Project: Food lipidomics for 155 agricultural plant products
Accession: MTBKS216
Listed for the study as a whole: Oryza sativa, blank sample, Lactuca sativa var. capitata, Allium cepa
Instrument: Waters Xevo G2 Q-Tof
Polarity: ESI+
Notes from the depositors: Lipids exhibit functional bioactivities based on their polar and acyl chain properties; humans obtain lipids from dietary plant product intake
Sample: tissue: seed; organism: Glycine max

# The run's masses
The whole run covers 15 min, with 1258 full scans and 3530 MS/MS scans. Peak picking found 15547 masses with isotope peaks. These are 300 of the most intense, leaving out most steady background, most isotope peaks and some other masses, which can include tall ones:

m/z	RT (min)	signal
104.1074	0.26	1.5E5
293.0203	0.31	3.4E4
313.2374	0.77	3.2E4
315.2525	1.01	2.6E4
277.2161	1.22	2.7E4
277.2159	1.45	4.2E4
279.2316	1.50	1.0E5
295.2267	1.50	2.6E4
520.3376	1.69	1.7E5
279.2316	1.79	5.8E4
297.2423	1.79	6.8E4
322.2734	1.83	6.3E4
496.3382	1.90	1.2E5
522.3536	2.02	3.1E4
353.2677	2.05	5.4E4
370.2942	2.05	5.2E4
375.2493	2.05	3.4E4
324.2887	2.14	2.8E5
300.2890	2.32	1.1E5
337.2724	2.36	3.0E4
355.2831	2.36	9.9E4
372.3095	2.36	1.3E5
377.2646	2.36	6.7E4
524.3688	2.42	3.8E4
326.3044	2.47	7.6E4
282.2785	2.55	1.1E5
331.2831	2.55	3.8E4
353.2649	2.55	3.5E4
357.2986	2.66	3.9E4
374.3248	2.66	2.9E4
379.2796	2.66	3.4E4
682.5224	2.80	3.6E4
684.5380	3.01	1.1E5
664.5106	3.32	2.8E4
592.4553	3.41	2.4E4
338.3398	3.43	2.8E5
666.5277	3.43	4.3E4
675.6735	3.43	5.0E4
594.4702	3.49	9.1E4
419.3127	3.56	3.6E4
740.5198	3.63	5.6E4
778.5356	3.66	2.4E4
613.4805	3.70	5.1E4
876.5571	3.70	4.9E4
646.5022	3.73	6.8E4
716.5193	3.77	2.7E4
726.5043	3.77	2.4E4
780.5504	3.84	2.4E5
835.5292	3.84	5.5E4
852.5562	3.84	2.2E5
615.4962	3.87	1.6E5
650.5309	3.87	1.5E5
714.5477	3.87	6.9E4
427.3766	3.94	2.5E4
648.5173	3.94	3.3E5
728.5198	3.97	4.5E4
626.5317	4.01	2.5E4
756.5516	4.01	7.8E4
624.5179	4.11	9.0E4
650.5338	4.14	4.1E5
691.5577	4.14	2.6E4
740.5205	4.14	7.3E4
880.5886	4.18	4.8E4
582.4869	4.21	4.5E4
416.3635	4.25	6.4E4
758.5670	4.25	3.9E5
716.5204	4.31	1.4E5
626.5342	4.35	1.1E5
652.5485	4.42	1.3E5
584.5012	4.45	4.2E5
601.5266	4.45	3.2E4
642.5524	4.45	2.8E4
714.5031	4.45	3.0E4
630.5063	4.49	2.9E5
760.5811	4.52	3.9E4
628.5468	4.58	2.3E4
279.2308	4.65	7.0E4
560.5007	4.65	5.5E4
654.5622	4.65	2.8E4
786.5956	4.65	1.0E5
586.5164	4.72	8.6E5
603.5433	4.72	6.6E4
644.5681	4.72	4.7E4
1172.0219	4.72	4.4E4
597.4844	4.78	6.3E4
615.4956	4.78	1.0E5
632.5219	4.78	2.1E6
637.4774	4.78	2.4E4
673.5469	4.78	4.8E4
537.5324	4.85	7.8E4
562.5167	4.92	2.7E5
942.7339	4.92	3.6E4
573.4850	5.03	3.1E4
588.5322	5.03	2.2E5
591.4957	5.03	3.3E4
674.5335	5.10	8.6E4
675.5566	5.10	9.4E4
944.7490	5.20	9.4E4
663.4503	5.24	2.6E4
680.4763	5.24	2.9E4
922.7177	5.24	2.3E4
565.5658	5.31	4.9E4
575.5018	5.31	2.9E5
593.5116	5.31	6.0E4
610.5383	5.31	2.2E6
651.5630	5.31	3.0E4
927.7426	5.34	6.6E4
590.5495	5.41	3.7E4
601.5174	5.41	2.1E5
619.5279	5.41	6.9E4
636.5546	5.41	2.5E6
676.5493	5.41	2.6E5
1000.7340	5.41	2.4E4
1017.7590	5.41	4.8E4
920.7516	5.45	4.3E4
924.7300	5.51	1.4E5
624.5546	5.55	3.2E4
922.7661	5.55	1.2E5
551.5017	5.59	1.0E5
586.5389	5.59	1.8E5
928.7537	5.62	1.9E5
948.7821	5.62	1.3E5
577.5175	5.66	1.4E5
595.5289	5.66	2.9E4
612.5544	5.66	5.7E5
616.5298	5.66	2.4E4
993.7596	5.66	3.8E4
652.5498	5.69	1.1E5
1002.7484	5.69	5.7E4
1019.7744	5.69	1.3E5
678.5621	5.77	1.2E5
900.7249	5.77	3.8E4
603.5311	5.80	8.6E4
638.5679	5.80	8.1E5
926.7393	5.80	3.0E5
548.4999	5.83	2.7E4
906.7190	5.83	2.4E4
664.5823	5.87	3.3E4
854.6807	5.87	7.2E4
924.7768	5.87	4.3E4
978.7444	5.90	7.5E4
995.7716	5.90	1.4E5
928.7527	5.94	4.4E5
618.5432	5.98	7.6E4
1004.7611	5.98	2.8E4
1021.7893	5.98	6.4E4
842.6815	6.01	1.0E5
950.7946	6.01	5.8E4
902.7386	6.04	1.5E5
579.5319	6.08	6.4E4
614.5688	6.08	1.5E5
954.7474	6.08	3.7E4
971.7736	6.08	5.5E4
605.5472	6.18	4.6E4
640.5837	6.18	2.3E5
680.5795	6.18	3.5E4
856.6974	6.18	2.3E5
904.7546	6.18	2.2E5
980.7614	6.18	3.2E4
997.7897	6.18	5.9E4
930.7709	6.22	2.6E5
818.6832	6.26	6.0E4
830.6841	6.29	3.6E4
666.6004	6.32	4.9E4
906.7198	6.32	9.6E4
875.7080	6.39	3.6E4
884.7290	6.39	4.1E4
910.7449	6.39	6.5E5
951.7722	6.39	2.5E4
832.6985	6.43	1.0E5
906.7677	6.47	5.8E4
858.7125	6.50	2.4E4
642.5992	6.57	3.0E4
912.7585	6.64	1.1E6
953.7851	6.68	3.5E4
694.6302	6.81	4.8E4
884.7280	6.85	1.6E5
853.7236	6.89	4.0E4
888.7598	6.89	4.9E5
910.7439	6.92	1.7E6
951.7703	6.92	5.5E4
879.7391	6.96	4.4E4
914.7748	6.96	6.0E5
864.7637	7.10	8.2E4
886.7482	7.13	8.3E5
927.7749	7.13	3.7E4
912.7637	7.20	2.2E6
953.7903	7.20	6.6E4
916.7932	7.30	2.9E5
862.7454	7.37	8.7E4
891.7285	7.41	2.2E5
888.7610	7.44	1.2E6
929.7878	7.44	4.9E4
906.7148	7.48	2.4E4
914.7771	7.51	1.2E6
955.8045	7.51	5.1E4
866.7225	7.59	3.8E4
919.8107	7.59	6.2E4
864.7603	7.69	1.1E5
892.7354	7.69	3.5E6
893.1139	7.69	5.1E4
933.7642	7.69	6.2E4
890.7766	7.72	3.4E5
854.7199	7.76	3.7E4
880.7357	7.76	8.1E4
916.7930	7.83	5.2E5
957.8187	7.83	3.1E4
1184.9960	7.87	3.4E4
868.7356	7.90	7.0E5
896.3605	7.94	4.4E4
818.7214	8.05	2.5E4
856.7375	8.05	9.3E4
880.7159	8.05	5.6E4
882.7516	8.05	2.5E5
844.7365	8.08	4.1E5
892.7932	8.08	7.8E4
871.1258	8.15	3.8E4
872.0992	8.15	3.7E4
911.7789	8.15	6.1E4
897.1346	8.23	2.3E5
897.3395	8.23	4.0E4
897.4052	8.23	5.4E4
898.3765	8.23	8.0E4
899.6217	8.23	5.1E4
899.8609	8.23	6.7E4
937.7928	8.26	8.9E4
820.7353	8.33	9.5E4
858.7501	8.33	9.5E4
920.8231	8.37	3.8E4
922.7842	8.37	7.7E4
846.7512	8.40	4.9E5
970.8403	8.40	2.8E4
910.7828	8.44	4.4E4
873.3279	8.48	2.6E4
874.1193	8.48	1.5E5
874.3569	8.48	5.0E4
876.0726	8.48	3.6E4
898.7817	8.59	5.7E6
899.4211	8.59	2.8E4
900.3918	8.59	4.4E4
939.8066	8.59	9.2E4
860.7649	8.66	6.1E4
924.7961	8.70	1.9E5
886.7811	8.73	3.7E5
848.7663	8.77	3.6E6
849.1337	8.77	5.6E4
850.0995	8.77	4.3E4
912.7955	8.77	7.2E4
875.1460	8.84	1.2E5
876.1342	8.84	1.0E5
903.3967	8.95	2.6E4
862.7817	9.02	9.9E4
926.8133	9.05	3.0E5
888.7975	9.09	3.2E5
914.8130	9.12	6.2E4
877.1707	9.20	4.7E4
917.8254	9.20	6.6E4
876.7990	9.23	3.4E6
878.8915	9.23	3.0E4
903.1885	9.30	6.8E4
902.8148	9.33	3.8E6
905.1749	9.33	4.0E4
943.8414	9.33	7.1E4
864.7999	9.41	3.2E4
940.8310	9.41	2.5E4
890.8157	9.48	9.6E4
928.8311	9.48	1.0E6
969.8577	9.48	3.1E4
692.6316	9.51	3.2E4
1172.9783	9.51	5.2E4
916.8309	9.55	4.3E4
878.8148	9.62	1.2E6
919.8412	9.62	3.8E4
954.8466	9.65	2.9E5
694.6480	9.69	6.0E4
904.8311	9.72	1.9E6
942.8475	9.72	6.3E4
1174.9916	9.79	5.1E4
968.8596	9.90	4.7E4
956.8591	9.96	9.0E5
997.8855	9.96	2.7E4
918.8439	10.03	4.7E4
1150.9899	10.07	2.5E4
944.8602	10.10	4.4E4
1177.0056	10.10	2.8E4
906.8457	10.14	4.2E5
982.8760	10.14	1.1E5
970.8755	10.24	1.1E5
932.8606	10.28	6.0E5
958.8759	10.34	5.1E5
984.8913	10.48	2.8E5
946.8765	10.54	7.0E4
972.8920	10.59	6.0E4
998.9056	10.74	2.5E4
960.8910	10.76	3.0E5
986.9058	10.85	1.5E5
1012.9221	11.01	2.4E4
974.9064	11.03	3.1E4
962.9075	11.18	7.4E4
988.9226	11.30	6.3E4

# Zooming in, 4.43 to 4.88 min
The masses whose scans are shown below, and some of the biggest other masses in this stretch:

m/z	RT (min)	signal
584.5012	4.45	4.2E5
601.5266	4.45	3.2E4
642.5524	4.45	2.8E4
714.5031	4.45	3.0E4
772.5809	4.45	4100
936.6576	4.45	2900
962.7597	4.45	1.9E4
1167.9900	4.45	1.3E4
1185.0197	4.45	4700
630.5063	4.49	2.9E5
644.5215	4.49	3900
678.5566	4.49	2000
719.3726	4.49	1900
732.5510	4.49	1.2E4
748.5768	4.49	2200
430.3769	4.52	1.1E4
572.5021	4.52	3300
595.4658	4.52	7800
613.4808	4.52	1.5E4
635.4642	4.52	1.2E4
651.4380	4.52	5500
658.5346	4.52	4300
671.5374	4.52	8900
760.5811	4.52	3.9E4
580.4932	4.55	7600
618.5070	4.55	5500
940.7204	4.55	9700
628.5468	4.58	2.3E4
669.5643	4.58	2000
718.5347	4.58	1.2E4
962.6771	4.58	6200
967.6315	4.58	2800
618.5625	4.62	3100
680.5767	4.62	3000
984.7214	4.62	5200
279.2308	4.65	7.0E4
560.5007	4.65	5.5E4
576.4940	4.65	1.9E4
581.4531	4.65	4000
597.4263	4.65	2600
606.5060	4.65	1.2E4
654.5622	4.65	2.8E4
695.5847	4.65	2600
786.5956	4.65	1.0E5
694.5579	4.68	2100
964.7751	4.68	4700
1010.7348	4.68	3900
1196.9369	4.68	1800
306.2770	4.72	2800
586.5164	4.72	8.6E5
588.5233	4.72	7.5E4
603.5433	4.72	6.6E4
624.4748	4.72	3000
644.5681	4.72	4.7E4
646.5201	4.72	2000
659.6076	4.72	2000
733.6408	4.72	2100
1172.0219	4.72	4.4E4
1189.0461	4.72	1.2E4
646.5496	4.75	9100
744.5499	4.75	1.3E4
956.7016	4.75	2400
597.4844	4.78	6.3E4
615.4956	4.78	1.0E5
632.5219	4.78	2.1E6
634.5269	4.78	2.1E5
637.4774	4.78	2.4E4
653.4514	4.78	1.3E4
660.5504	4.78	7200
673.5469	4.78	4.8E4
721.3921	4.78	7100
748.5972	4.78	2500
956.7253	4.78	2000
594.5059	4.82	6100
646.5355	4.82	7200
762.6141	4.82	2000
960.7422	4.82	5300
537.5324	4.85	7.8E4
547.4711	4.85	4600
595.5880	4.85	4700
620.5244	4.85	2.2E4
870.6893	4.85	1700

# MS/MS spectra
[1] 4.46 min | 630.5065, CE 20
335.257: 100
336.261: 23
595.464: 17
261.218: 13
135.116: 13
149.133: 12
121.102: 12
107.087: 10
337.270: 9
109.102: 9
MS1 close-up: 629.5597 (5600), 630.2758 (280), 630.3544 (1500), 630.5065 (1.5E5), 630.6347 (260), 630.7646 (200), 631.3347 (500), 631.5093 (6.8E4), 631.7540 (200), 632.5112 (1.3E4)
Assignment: C39H68NO5+; most likely C39H64O5 as [M+NH4]+. No structure assigned. (p = 0.92). Class: Glycerolipids. This scan alone may not settle the call.
Peak formulas, by exact mass:
335.257: C21H35O3+
149.133: C11H17+

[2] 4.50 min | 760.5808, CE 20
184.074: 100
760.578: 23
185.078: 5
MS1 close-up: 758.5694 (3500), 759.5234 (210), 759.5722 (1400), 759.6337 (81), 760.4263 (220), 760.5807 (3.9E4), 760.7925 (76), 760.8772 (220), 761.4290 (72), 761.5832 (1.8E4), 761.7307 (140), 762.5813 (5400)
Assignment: C42H83NO8P+; most likely C42H82NO8P as [M+H]+. No structure assigned. (p = 0.81). Class: Glycerophospholipids.
Peak formulas, by exact mass:
760.578: C42H83NO8P+ precursor
184.074: C5H15NO4P+

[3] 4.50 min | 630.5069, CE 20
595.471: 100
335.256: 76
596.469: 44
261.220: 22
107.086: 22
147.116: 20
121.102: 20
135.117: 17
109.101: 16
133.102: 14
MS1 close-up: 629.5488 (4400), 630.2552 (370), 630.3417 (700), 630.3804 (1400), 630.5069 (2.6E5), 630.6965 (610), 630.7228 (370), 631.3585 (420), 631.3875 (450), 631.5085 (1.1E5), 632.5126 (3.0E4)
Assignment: Ion formula C39H68NO5+; adduct and structure open. (p = 0.98). Class: Glycerolipids.
Peak formulas, by exact mass:
596.469: C38H62NO4+
595.471: C39H63O4+ (H2O + NH3 lost)
335.256: C21H35O3+
261.220: C18H29O+
147.116: C11H15+
133.102: C10H13+
109.101: C8H13+
107.086: C8H11+

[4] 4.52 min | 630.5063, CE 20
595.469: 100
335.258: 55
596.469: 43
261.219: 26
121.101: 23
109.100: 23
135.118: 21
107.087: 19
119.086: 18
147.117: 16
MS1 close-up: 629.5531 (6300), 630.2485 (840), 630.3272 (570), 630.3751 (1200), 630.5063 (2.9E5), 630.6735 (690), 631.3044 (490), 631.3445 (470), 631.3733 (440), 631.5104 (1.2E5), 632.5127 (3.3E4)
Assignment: Ion formula C39H68NO5+; adduct and structure open. (p = 0.98). Class: Glycerolipids.
Peak formulas, by exact mass:
596.469: C38H62NO4+
595.469: C39H63O4+ (H2O + NH3 lost)
335.258: C21H35O3+
147.117: C11H15+
119.086: C9H11+
109.100: C8H13+

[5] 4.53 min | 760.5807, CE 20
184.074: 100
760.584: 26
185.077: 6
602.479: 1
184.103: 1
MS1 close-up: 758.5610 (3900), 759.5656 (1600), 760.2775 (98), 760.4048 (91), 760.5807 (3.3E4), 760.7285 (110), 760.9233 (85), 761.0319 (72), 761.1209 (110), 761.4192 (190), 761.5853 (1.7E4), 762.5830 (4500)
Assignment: C42H83NO8P+; most likely C42H82NO8P as [M+H]+. No structure assigned. (p = 0.89). Class: Glycerophospholipids.
Peak formulas, by exact mass:
760.584: C42H83NO8P+ precursor
184.074: C5H15NO4P+

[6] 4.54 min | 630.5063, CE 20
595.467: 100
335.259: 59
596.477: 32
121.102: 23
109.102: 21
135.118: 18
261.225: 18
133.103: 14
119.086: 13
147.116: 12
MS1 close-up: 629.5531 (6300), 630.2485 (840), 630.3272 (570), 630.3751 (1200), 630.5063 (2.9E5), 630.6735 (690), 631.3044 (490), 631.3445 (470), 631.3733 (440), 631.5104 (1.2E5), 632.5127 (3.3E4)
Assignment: DG 18:3_18:3, C39H64O5, [M+NH4]+; diacylglycerol by its class-specific fragments.
Peak formulas, by exact mass:
596.477: C39H64O4+•
335.259: C21H35O3+
147.116: C11H15+
119.086: C9H11+
109.102: C8H13+

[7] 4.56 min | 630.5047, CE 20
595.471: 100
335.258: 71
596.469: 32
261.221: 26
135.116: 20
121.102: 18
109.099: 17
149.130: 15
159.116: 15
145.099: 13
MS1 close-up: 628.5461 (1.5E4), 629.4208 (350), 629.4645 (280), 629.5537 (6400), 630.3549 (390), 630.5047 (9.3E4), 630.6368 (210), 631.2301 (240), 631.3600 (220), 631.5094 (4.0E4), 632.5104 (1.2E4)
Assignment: Ion formula C39H68NO5+; adduct and structure open. (p = 0.98). Class: Glycerolipids. This scan alone may not settle the call.
Peak formulas, by exact mass:
596.469: C38H62NO4+
595.471: C39H63O4+ (H2O + NH3 lost)
335.258: C21H35O3+
261.221: C18H29O+

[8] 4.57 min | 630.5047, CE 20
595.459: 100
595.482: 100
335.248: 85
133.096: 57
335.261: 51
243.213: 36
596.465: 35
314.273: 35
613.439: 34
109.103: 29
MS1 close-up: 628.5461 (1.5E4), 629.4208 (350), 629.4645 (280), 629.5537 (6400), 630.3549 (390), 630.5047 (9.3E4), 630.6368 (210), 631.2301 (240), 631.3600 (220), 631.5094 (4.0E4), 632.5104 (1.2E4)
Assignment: Best ion formula, uncertain: C39H68NO5+.

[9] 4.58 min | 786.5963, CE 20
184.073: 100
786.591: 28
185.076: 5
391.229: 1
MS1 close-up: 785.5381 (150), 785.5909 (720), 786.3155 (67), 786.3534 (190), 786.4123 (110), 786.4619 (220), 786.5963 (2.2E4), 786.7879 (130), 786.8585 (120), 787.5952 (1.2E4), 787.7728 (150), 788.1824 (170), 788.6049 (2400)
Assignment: Best ion formula, uncertain: C44H85NO8P+. (p = 0.81). Class: Glycerophospholipids.
Peak formulas, by exact mass:
184.073: C5H15NO4P+

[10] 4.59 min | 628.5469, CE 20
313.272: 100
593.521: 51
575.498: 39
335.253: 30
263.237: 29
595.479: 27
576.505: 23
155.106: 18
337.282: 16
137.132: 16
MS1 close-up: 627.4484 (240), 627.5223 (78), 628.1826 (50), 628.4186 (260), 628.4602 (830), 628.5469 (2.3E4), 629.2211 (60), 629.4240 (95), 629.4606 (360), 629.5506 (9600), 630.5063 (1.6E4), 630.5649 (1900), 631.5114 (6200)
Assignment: Best ion formula, uncertain: C37H74NO6+.

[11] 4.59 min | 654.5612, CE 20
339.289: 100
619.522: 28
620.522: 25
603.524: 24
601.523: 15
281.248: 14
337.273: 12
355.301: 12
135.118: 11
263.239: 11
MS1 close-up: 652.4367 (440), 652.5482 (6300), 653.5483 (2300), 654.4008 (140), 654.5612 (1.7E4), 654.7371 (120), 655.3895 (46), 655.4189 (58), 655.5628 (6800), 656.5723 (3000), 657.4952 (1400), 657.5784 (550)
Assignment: Best ion formula, uncertain: C39H76NO6+. (p = 0.56).
Peak formulas, by exact mass:
620.522: C38H70NO5+
603.524: C38H69NO4+•
355.301: C25H39O+
339.289: C21H39O3+
337.273: C21H37O3+
281.248: C18H33O2+
263.239: C18H31O+

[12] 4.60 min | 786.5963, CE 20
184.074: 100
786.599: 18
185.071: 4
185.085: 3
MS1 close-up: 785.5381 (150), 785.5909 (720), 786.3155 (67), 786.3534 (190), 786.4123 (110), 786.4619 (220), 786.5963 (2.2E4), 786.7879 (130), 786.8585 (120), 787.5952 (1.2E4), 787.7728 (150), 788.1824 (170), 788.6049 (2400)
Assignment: Best ion formula, uncertain: C44H85NO8P+. (p = 0.60).
Peak formulas, by exact mass:
786.599: C44H85NO8P+ precursor
184.074: C5H15NO4P+

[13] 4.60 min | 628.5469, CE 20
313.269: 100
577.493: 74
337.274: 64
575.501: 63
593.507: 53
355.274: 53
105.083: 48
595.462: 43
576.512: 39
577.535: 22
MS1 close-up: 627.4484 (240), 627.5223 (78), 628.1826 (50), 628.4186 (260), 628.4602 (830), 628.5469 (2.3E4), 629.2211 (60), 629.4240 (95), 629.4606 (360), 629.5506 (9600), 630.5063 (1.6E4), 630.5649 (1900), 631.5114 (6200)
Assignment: Best ion formula, uncertain: C37H74NO6+. Much of the strong signal is not assigned to this ion.

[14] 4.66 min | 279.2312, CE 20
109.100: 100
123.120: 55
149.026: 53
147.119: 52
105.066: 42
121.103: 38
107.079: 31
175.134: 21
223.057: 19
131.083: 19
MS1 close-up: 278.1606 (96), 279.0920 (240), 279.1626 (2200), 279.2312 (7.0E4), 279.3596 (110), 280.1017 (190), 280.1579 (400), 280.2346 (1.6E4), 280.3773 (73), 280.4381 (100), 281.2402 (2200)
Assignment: Best ion formula, uncertain: C18H31O2+. May be an in-source fragment. Much of the strong signal is not assigned to this ion.

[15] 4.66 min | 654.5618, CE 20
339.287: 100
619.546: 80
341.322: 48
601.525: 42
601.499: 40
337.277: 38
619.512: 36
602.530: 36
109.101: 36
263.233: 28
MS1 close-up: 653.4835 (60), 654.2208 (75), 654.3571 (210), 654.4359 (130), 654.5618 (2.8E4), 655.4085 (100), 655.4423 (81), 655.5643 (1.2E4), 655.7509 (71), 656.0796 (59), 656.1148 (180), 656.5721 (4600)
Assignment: Best ion formula, uncertain: C39H76NO6+.

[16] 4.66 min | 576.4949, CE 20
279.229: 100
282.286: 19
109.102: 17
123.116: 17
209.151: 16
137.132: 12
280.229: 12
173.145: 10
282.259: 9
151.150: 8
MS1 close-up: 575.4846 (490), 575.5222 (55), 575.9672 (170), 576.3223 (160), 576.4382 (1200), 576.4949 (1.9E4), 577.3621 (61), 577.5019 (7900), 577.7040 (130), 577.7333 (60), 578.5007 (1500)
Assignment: Fragments with one fitting formula: 137.132 C10H17+, 109.102 C8H13+. No confident formula. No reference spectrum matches.

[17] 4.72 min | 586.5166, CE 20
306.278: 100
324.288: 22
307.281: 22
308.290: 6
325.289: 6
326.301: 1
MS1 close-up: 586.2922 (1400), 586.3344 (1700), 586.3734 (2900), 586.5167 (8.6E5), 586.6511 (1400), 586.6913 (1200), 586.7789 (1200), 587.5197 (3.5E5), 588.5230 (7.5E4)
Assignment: C38H68NO3+; most likely C38H67NO3 as [M+H]+. No structure assigned. (p = 0.89). Class: Fatty Acyls.
Chance of each structure for C38H67NO3 [M+H]+:
CCCCCC=CCC=CCCCCCCCC(=O)NCCOC(=O)CCCCCCCC=CCC=CCCCCC (in silico) (17%)
CCCCCC=CCC=CCCCCCCCC(=O)N(CCO)C(=O)CCCCCCCC=CCC=CCCCCC (14%)
other (69%)
Peak formulas, by exact mass:
324.288: C20H38NO2+
306.278: C20H36NO+

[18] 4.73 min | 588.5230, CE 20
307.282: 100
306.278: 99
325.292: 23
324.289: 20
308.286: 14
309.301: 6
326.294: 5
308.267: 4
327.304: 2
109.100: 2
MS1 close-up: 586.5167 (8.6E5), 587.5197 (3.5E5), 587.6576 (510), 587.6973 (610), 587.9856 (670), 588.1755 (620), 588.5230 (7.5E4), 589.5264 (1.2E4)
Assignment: Best ion formula, uncertain: C38H68NO3+. What was isolated is the M+2 isotope of that ion.

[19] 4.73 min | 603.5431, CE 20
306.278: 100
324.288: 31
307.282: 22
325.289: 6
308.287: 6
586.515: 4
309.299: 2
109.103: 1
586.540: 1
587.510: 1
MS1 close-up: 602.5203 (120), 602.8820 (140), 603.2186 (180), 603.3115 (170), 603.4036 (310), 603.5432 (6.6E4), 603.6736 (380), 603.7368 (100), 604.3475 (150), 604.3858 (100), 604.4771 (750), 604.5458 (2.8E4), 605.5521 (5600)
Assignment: Appears at about the same time as scan 17, and the two masses fit one molecule, C38H67NO3, as [M+H]+ there and [M+NH4]+ here. So this ion is probably C38H71N2O3+.
Peak formulas, by exact mass:
306.278: C20H36NO+

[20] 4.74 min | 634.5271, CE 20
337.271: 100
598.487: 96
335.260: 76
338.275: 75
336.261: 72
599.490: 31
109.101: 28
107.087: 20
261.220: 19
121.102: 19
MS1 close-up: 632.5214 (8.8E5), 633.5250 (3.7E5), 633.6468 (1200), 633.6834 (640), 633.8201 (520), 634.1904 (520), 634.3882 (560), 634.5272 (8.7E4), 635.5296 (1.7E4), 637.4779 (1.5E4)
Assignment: Best ion formula, uncertain: C39H70NO5+. What was isolated is the M+2 isotope of that ion.

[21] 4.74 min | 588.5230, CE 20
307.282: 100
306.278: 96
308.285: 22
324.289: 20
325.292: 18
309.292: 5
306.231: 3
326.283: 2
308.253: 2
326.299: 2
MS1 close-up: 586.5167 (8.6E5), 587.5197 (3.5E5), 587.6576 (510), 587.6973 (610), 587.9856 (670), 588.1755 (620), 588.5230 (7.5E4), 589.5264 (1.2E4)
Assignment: Best ion formula, uncertain: C38H68NO3+. What was isolated is the M+2 isotope of that ion.

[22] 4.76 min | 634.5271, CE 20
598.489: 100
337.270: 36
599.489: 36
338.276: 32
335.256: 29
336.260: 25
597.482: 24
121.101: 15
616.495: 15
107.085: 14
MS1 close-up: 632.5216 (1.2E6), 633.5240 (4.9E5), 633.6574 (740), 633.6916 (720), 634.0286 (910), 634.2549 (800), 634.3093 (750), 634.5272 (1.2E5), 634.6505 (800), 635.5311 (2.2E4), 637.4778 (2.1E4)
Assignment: Best ion formula, uncertain: C39H70NO5+. What was isolated is the M+2 isotope of that ion.

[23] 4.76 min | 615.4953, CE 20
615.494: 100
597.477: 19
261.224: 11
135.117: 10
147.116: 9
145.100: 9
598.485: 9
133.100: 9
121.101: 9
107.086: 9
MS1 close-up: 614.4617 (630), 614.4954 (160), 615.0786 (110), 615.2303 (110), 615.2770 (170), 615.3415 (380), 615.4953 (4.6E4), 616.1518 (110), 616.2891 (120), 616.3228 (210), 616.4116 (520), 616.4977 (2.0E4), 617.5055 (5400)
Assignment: Best ion formula, uncertain: C39H67O5+. This scan alone may not settle the call.

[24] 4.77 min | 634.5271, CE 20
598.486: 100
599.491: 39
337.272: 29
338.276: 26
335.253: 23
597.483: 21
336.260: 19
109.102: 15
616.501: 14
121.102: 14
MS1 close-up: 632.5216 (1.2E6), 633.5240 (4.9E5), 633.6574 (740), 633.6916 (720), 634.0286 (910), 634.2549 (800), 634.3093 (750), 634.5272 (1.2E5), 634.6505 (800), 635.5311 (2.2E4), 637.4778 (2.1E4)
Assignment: Best ion formula, uncertain: C39H70NO5+. What was isolated is the M+2 isotope of that ion. (p = 0.57)

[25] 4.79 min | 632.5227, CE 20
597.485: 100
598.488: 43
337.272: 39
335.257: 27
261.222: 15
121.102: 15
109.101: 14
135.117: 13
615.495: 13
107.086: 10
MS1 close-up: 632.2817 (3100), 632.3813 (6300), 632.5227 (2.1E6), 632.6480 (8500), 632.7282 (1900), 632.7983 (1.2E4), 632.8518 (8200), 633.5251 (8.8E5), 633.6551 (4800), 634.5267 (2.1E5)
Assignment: Elutes with scan 23, and together they fit one molecule, C39H66O5, as [M+H]+ there and [M+NH4]+ here. Fragments are those of a diacylglycerol. Mass fits DG 18:2_18:3, C39H66O5, as [M+NH4]+. Double-bond positions are not determined.
Peak formulas, by exact mass:
615.495: C39H67O5+ (NH3 lost)
597.485: C39H65O4+ (H2O + NH3 lost)
337.272: C21H37O3+
335.257: C21H35O3+
261.222: C18H29O+
109.101: C8H13+
107.086: C8H11+

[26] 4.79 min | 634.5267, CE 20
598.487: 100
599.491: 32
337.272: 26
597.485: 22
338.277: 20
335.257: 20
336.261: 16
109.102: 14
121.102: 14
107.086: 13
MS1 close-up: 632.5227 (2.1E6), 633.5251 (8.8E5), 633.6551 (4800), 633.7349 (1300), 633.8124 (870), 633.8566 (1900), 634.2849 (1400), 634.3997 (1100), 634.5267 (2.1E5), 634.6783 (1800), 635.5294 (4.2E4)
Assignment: Fragments with one fitting formula: 109.102 C8H13+, 107.086 C8H11+. No confident formula. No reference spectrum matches.

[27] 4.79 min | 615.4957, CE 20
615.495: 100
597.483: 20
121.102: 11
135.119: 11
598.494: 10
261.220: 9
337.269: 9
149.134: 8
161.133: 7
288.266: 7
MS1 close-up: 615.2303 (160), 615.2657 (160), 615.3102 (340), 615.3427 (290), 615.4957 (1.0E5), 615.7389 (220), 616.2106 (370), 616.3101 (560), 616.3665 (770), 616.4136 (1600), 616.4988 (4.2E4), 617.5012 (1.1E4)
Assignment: Comes out with scan 25, and the two masses fit one molecule, C39H66O5, as [M+NH4]+ there and [M+H]+ here. The ion is then C39H67O5+.

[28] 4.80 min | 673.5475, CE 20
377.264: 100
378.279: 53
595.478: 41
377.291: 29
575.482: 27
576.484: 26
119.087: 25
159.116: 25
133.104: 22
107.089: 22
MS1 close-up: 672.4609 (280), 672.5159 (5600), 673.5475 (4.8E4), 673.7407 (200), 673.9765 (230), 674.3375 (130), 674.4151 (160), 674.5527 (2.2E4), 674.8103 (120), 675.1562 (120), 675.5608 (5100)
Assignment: Ion formula C41H73N2O5+; adduct and structure open. Another ion of the same compound would help confirm this.

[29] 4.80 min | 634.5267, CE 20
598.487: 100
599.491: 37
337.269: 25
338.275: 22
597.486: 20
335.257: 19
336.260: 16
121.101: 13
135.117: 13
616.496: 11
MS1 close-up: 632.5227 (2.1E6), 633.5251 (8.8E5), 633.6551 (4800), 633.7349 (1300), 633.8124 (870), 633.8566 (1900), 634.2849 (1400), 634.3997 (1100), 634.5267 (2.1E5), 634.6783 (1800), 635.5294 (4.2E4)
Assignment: No confident formula. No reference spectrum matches.

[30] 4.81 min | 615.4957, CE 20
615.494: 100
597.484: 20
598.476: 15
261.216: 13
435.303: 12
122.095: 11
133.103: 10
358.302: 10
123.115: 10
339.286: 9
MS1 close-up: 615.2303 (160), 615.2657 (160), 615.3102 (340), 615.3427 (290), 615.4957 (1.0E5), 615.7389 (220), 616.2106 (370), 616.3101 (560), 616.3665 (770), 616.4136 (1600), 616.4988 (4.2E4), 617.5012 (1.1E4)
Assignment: Comes out with scan 25, and together they fit one molecule, C39H66O5, as [M+NH4]+ there and [M+H]+ here. So this ion is probably C39H67O5+.

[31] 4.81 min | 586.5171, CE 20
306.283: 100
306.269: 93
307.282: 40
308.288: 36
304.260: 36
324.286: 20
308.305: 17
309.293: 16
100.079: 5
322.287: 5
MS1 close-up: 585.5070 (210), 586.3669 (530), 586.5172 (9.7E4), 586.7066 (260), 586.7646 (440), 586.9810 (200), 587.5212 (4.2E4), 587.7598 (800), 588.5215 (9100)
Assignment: Ion formula C38H68NO3+; adduct and structure open. This scan alone may not settle the call. Much of the strong signal is not assigned to this ion.

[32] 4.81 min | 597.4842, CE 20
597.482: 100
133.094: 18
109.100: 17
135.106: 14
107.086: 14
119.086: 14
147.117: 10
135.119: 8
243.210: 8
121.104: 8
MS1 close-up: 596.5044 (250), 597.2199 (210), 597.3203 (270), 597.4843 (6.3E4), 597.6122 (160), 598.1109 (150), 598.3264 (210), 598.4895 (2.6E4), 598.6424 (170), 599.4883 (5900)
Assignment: Elutes with scan 25, which has this ion among its fragments, so it may be a piece broken off in the ion source. Without that clue: Fragments with one fitting formula: 147.117 C11H15+, 119.086 C9H11+, 107.086 C8H11+. No confident formula. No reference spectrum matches.

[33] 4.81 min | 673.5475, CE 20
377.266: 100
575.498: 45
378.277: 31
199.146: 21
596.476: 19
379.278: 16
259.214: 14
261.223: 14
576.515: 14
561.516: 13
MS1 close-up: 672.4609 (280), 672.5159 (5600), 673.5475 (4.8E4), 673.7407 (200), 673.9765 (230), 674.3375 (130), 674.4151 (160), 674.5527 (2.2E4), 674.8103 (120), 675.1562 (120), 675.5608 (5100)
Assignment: Ion formula C41H73N2O5+; adduct and structure open. Another ion of the same compound would help confirm this.

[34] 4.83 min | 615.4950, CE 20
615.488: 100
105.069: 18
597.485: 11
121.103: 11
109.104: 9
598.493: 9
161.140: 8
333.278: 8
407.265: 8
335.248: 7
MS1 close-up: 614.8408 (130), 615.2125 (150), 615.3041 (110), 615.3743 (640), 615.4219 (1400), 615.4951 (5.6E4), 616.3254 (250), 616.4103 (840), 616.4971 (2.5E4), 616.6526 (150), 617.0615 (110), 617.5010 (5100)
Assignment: Appears at about the same time as scan 25, and the two masses fit one molecule, C39H66O5, as [M+NH4]+ there and [M+H]+ here. From this scan alone: Mass differences fit H2O to 597.485. Fragments with one fitting formula: 161.140 C6H17N4O+. No confident formula. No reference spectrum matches.

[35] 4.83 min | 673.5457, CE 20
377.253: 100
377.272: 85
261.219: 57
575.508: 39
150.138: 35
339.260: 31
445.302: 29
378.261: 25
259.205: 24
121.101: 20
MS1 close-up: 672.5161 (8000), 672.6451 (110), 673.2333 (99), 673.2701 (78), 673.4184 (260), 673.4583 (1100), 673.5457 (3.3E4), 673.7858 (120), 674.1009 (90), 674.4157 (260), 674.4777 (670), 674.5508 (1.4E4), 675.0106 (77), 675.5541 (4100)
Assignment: Best ion formula, uncertain: C41H73N2O5+. Another ion of the same compound would help confirm this.

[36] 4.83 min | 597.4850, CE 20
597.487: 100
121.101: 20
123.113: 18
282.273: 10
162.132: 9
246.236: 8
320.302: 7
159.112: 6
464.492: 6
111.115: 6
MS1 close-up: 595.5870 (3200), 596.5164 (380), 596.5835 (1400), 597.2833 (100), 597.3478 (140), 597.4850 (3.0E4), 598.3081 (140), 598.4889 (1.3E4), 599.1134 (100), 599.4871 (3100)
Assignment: Comes out with scan 25, whose fragments include this mass, so it may be a piece broken off in the ion source. Going by this scan only: No confident formula. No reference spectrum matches.

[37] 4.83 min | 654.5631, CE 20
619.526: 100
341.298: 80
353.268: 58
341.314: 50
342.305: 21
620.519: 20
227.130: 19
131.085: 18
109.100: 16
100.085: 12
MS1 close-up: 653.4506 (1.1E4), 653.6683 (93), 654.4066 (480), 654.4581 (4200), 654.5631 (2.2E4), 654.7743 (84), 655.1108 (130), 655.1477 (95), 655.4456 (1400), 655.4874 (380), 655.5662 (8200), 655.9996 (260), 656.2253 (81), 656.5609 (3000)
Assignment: Best ion formula, uncertain: C39H76NO6+.

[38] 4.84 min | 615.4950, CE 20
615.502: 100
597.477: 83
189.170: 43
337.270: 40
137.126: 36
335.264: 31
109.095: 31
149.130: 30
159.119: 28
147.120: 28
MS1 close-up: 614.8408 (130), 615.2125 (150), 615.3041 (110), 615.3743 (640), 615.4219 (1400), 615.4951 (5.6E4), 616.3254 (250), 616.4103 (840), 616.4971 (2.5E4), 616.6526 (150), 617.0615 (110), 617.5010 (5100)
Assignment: Elutes with scan 25, and the two masses fit one molecule, C39H66O5, as [M+NH4]+ there and [M+H]+ here. The ion is then C39H67O5+.

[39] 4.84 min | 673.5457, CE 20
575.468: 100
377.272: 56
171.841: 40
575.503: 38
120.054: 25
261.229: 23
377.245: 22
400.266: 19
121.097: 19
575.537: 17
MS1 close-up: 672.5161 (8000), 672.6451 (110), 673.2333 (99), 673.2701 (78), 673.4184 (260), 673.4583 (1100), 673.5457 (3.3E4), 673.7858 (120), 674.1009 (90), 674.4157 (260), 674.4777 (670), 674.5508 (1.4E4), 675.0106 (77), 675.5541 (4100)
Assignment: Best ion formula, uncertain: C41H73N2O5+. Another ion of the same compound would help confirm this.

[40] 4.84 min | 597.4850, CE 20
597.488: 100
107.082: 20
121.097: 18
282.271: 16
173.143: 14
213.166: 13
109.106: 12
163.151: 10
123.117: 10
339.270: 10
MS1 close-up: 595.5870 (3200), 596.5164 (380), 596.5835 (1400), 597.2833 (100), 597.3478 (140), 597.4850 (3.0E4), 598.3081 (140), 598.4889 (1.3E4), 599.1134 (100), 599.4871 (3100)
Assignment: Elutes with scan 25, which has this ion among its fragments, so it may be a piece broken off in the ion source. From this scan alone: Ion formula C39H65O4+; adduct and structure open. Another ion of the same compound would help confirm this. Much of the strong signal is not assigned to this ion.

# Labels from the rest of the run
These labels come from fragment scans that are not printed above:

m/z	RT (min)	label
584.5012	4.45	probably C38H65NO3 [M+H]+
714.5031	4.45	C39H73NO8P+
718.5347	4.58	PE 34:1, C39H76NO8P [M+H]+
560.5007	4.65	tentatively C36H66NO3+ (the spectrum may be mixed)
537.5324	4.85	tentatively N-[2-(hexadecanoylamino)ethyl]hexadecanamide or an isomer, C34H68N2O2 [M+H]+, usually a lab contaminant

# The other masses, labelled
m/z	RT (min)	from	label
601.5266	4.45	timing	probably [M+NH4]+ of the molecule that gives 584.5012 (C38H65NO3)
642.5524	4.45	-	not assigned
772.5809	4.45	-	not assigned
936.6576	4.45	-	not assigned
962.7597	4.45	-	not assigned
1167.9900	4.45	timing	probably [2M+H]+ of the molecule that gives 584.5012 (C38H65NO3)
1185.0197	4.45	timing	probably [2M+NH4]+ of the molecule that gives 584.5012 (C38H65NO3)
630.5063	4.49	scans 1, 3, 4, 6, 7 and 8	DG 18:3_18:3, C39H64O5 [M+NH4]+
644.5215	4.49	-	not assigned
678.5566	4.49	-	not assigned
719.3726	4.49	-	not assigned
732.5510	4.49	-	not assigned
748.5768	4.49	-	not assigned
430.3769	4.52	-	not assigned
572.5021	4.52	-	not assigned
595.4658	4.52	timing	probably [M+H-H2O]+ of the molecule that gives 630.5063 (DG 18:3_18:3)
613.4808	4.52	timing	probably [M+H]+ of the molecule that gives 630.5063 (DG 18:3_18:3)
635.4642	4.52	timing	probably [M+Na]+ of the molecule that gives 630.5063 (DG 18:3_18:3)
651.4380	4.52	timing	probably [M+K]+ of the molecule that gives 630.5063 (DG 18:3_18:3)
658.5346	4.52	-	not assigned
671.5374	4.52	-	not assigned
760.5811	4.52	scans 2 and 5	probably C42H82NO8P [M+H]+
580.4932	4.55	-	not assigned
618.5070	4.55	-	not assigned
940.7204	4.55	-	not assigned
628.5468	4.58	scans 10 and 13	tentatively C37H74NO6+
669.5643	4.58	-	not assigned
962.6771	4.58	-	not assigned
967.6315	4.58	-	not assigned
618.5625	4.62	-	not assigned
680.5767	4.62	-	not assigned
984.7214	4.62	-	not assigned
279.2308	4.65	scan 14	tentatively C18H31O2+ (the spectrum may be mixed)
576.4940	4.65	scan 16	not assigned
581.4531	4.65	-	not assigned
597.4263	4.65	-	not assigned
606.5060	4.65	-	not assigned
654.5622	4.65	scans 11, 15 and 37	tentatively C39H76NO6+
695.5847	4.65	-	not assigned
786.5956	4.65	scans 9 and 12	tentatively C44H85NO8P+
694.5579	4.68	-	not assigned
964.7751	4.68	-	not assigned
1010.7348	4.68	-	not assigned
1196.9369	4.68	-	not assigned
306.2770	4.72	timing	probably an in-source fragment of the molecule that gives 586.5164 (C38H67NO3)
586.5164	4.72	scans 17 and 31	probably C38H67NO3 [M+H]+
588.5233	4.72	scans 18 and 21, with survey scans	probably an isotope peak of 586.5164
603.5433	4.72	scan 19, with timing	probably [M+NH4]+ of the molecule that gives 586.5164 (C38H67NO3)
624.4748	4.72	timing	probably [M+K]+ of the molecule that gives 586.5164 (C38H67NO3)
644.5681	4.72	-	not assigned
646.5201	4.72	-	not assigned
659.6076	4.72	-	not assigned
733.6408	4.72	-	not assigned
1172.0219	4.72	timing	probably [2M+H]+ of the molecule that gives 586.5164 (C38H67NO3)
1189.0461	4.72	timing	probably [2M+NH4]+ of the molecule that gives 586.5164 (C38H67NO3)
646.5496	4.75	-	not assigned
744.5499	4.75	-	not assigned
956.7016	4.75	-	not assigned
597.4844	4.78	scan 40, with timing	C39H65O4+, probably an in-source fragment of the molecule that gives 632.5219 (DG 18:2_18:3)
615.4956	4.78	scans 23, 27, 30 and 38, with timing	probably [M+H]+ of the molecule that gives 632.5219 (DG 18:2_18:3)
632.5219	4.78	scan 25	DG 18:2_18:3, C39H66O5 [M+NH4]+
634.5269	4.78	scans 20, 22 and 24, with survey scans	probably an isotope peak of 632.5219
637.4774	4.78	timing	probably [M+Na]+ of the molecule that gives 632.5219 (DG 18:2_18:3)
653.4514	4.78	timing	probably [M+K]+ of the molecule that gives 632.5219 (DG 18:2_18:3)
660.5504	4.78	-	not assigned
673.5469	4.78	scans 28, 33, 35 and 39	probably C41H73N2O5+
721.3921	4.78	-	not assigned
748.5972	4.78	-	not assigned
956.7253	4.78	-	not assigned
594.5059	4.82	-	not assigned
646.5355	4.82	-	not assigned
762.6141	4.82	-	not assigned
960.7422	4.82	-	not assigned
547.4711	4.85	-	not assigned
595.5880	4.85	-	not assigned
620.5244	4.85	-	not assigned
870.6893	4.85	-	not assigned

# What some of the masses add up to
- At 4.45 min, 4 masses probably come from one molecule, C38H65NO3: 584.5012 [M+H]+, 601.5266 [M+NH4]+, 1167.9900 [2M+H]+ and 1185.0197 [2M+NH4]+.
- At 4.49 min, 5 masses probably come from one molecule, DG 18:3_18:3 (C39H64O5): 630.5063 [M+NH4]+, 613.4808 [M+H]+, 635.4642 [M+Na]+, 651.4380 [M+K]+ and 595.4658 [M+H-H2O]+.
- At 4.72 min, 6 masses probably come from one molecule, C38H67NO3: 586.5164 [M+H]+, 603.5433 [M+NH4]+, 624.4748 [M+K]+, 1172.0219 [2M+H]+, 1189.0461 [2M+NH4]+ and 306.2770 fragment.
- At 4.78 min, 5 masses probably come from one molecule, DG 18:2_18:3 (C39H66O5): 632.5219 [M+NH4]+, 615.4956 [M+H]+, 637.4774 [M+Na]+, 653.4514 [M+K]+ and 597.4844 fragment.